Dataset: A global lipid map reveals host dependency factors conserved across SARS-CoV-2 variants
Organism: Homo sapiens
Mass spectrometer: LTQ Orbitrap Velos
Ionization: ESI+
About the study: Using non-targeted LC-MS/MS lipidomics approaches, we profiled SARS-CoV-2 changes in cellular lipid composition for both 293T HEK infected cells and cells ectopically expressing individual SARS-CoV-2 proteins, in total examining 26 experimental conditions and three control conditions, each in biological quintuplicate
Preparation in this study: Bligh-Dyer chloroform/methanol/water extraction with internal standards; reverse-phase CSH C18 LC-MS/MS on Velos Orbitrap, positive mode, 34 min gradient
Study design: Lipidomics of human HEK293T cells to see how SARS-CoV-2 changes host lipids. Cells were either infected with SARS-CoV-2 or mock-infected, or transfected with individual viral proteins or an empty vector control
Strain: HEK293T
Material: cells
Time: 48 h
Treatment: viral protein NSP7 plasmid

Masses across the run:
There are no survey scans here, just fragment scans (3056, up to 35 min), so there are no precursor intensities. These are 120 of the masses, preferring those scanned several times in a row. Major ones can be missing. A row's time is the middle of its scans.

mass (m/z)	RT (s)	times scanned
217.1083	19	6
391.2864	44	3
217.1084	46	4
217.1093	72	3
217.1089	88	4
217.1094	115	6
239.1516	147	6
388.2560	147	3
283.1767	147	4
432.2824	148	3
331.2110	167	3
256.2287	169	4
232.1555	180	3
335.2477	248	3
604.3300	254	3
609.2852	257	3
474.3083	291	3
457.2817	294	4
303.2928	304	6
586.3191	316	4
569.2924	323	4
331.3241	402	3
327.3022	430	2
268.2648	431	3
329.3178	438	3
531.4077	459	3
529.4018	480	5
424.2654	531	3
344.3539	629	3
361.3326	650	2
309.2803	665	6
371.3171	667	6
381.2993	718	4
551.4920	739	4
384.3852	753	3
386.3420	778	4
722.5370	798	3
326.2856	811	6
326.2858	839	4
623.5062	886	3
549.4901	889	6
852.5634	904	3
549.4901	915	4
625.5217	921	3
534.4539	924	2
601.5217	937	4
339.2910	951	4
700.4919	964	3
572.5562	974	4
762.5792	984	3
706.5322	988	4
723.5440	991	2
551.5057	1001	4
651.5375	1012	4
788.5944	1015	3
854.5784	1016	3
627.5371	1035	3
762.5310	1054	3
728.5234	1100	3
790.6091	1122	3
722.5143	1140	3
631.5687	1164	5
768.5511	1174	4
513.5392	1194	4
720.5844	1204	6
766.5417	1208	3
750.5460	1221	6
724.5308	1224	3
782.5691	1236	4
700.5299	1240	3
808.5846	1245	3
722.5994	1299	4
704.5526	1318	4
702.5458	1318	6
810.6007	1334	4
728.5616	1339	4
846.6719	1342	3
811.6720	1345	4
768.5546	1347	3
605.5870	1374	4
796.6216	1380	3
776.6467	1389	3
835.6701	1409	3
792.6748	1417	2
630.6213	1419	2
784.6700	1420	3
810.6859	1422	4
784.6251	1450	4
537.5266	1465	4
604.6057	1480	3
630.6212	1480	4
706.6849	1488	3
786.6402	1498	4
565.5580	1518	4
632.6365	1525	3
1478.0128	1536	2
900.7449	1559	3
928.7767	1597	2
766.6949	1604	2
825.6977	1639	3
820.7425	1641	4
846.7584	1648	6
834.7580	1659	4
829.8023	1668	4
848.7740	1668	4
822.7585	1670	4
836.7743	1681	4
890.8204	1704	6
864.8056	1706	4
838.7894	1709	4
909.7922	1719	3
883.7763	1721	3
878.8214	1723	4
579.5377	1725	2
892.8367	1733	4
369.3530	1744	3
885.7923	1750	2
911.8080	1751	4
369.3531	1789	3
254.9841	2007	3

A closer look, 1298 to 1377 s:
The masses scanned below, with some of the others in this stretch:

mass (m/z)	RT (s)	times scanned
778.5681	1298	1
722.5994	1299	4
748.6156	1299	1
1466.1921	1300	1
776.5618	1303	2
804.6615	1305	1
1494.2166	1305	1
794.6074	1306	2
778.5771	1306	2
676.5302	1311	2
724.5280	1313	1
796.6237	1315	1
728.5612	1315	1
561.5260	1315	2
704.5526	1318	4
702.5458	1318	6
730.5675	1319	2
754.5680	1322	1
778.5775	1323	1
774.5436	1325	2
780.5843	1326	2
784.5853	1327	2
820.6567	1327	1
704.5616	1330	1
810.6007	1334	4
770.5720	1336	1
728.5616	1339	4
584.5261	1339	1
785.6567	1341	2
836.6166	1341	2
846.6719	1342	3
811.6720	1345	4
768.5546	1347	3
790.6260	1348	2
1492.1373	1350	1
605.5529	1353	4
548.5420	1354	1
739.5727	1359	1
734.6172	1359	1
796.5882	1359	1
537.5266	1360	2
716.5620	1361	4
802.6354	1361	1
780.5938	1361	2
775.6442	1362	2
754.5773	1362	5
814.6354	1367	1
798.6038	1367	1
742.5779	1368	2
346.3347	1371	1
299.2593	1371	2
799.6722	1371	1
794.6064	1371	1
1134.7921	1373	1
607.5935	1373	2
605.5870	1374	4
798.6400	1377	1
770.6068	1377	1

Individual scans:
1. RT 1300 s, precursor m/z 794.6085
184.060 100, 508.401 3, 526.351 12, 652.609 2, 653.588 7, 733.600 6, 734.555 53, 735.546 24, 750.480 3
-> Ion formula probably C46H85NO7P+. This scan alone may not settle the call.
Assigned peaks:
- m/z 184.060 C8H10NO4+
- m/z 653.588 C44H77O3+

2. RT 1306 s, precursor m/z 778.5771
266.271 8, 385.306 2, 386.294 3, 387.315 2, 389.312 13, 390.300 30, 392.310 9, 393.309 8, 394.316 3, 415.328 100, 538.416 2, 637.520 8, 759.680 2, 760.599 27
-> Ion formula probably C45H81NO7P+. This scan alone may not settle the call.

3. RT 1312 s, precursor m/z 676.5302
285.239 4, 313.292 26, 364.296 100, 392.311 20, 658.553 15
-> Ion formula probably C37H75NO7P+. This scan alone may not settle the call.

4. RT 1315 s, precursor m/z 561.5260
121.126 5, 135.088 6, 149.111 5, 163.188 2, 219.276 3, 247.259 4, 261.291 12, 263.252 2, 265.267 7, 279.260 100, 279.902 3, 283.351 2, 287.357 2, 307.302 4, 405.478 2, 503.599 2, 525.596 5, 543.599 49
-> Ion formula probably C37H69O3+. This scan alone may not settle the call. Much of the strong signal is not assigned to this ion.

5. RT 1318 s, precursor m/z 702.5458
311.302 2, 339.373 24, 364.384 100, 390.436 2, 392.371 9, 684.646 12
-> Composition C39H77NO7P+; not identified further. This scan alone may not settle the call. Much of the strong signal is not assigned to this ion.

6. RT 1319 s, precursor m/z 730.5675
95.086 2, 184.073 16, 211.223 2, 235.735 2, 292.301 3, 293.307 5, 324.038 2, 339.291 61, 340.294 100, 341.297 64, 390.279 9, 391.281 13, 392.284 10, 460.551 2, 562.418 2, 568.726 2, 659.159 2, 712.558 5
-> Ion formula probably C41H79NO7P+. The selected precursor is its M+2 isotope peak.

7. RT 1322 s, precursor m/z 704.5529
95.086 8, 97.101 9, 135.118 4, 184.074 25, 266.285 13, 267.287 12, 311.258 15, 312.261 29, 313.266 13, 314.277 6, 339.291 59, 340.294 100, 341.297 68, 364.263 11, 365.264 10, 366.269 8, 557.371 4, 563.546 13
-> Ion formula probably C39H77NO7P+. The selected precursor is its M+2 isotope peak.

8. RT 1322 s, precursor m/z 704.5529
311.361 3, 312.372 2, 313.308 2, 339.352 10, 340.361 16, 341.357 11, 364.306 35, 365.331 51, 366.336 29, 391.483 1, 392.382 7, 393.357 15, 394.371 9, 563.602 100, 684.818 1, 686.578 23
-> Ion formula probably C39H77NO7P+. The selected precursor is its M+2 isotope peak.

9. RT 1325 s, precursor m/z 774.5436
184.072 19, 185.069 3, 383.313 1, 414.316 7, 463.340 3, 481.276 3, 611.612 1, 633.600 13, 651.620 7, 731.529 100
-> Ion formula probably C43H78NNaO7P+. This scan alone may not settle the call.

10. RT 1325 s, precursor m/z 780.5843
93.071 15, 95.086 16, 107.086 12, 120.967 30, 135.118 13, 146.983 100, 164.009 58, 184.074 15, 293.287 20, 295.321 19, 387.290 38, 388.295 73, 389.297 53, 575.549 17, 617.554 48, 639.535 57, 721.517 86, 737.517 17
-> By mass alone: 135.118 C10H15+, 107.086 C8H11+, 95.086 C7H11+, 93.071 C7H9+. Formula: undetermined. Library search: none.

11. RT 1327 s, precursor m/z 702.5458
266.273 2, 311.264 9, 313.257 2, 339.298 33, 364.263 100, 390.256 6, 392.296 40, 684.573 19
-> Ion C39H77NO7P+, likely [M+H]+ of C39H76NO7P; structure open. Class: Glycerophospholipids.
Assigned peaks:
- m/z 364.263 C18H39NO4P+

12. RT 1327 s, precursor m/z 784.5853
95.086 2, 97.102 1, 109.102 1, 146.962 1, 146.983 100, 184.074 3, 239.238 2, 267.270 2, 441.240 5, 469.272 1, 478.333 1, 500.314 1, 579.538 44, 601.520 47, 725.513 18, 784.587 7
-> Ion formula probably C42H84NNaO8P+. Class: Glycerophospholipids.
Assigned peaks:
- m/z 146.983 C2H5NaO4P+
- m/z 441.240 C21H39NaO6P+
- m/z 579.538 C37H71O4+
- m/z 601.520 C37H70NaO4+
- m/z 725.513 C39H75NaO8P+ loss of C3H9N
- m/z 784.587 C42H84NNaO8P+ precursor

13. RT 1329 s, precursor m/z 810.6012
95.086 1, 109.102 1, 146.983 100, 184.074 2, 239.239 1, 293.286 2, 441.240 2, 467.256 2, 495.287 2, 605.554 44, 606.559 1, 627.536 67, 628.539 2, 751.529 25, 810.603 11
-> Composition C44H86NNaO8P+; not identified further. This scan alone may not settle the call.
Assigned peaks:
- m/z 146.983 C2H5NaO4P+
- m/z 605.554 C39H73O4+
- m/z 751.529 C41H77NaO8P+ loss of C3H9N
- m/z 810.603 C44H86NNaO8P+ precursor

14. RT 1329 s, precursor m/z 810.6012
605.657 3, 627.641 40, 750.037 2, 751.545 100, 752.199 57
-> Composition C44H86NNaO8P+; not identified further. This scan alone may not settle the call.

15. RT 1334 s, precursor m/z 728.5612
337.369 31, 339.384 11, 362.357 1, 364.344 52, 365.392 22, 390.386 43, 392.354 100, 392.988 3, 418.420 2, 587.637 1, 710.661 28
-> Ion formula probably C41H79NO7P+. This scan alone may not settle the call.

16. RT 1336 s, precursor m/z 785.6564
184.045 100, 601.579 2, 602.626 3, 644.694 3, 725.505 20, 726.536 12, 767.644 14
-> Likely the lipid SM 40:2;O2 (C45H89N2O6P, [M+H]+).
Assigned peaks:
- m/z 767.644 C45H88N2O5P+ loss of H2O

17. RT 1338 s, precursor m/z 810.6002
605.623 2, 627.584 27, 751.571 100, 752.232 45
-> Ion formula probably C44H86NNaO8P+. This scan alone may not settle the call.

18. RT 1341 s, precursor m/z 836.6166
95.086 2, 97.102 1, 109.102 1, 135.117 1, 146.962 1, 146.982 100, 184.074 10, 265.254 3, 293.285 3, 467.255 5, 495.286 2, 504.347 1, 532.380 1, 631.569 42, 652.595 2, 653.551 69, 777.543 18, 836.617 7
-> Ion C46H88NNaO8P+, likely [M+Na]+ of C46H88NO8P; structure open. Class: Glycerophospholipids. This scan alone may not settle the call.
Assigned peaks:
- m/z 146.982 C2H5NaO4P+
- m/z 467.255 C23H41NaO6P+
- m/z 777.543 C43H79NaO8P+ loss of C3H9N
- m/z 836.617 C46H88NNaO8P+ precursor

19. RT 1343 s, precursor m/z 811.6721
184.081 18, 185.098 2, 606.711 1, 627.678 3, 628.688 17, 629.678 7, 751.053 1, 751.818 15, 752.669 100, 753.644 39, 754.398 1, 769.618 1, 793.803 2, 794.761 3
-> Ion formula probably C47H92N2O6P+. This scan alone may not settle the call.

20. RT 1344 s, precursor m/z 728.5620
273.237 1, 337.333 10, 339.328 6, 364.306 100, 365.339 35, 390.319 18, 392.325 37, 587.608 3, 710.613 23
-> Ion formula probably C41H79NO7P+. This scan alone may not settle the call.

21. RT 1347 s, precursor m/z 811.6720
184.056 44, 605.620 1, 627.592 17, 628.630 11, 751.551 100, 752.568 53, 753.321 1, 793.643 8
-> Ion formula probably C47H92N2O6P+. This scan alone may not settle the call. Much of the strong signal is not assigned to this ion.

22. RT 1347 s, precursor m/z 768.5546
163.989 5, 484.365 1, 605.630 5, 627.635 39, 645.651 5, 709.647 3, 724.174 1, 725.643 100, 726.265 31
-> Composition C41H80NNaO8P+; not identified further. This scan alone may not settle the call. Much of the strong signal is not assigned to this ion.

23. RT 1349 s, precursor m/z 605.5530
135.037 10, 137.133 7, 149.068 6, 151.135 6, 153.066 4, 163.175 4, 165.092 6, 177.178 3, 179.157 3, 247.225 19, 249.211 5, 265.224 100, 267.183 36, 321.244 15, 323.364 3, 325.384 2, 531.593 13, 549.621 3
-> Composition C39H73O4+; not identified further. This scan alone may not settle the call. Much of the strong signal is not assigned to this ion.

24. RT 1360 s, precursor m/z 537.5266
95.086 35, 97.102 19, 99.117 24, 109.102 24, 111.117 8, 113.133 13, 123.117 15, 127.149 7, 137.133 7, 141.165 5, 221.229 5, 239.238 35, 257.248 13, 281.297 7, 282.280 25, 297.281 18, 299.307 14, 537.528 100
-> By mass alone: 141.165 C10H21+, 137.133 C10H17+, 127.149 C9H19+, 123.117 C9H15+, 113.133 C8H17+, 111.117 C8H15+, 109.102 C8H13+, 99.117 C7H15+, 97.102 C7H13+, 95.086 C7H11+. Formula: undetermined. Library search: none.

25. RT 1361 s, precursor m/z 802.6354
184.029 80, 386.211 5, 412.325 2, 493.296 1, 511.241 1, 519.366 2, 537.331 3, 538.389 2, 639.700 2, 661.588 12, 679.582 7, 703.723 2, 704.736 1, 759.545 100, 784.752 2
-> Ion formula probably C45H89NO8P+. This scan alone may not settle the call. Much of the strong signal is not assigned to this ion.

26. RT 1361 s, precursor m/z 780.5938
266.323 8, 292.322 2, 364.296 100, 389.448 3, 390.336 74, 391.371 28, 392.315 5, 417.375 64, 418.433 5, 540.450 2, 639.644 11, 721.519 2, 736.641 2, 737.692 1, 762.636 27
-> Ion formula probably C45H83NO7P+.

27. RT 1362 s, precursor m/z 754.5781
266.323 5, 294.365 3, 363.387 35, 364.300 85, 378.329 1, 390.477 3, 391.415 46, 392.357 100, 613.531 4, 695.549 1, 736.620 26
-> Ion formula probably C43H81NO7P+. Class: Glycerophospholipids. This scan alone may not settle the call.
Assigned peaks:
- m/z 364.300 C19H43NO3P+

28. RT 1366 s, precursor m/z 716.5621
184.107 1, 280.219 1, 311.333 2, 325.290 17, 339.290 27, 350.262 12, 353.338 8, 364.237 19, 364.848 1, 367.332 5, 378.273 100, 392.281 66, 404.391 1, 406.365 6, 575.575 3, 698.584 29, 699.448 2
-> Ion formula probably C40H79NO7P+.

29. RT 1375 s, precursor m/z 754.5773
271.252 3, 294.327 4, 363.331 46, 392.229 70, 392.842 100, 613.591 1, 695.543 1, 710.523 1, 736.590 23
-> Composition C43H81NO7P+; not identified further. This scan alone may not settle the call. Much of the strong signal is not assigned to this ion.

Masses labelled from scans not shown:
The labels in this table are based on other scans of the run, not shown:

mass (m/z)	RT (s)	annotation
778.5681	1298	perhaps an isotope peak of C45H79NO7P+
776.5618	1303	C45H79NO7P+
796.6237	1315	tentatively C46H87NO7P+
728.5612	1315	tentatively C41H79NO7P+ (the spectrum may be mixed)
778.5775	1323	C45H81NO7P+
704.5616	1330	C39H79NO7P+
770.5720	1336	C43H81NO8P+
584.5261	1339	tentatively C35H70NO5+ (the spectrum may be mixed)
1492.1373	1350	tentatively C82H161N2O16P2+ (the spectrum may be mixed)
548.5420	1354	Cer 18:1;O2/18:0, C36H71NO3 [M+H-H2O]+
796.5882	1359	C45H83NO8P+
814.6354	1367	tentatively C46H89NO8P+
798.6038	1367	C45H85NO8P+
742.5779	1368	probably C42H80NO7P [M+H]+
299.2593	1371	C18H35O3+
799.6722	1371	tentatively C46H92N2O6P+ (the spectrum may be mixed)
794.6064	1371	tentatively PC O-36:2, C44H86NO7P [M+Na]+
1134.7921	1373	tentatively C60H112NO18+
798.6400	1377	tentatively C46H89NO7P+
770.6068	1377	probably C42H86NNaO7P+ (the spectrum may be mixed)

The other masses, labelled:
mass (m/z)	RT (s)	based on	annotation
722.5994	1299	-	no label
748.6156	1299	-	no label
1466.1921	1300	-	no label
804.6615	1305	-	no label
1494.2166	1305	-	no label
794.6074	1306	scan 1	tentatively C46H85NO7P+
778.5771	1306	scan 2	tentatively C45H81NO7P+
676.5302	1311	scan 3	tentatively C37H75NO7P+
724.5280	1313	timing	probably [M+Na]+ of the molecule that gives 702.5458 (C39H76NO7P)
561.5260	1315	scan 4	tentatively C37H69O3+ (the spectrum may be mixed)
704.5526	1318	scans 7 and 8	perhaps an isotope peak of C39H77NO7P+
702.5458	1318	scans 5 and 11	probably C39H76NO7P [M+H]+
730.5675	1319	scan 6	perhaps an isotope peak of C41H79NO7P+
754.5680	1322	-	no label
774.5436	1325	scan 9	tentatively C43H78NNaO7P+
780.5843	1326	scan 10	no label
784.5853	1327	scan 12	tentatively C42H84NNaO8P+
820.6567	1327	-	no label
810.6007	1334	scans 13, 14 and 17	probably C44H86NNaO8P+
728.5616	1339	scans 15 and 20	tentatively C41H79NO7P+
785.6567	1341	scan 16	likely SM 40:2;O2, C45H89N2O6P [M+H]+
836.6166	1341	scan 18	probably C46H88NO8P [M+Na]+
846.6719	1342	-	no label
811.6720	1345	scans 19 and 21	tentatively C47H92N2O6P+
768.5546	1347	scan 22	probably C41H80NNaO8P+ (the spectrum may be mixed)
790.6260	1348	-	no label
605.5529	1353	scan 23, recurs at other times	probably C39H73O4+ (the spectrum may be mixed) (perhaps background, or a peak's tail)
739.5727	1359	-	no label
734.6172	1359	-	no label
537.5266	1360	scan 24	no label
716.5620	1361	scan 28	tentatively C40H79NO7P+
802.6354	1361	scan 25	tentatively C45H89NO8P+ (the spectrum may be mixed)
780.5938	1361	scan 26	tentatively C45H83NO7P+
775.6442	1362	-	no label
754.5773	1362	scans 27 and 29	tentatively C43H81NO7P+
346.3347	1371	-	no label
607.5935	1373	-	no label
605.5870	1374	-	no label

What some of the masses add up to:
- At 1318 s, 2 masses probably come from one molecule, C39H76NO7P: 702.5458 [M+H]+ and 724.5280 [M+Na]+.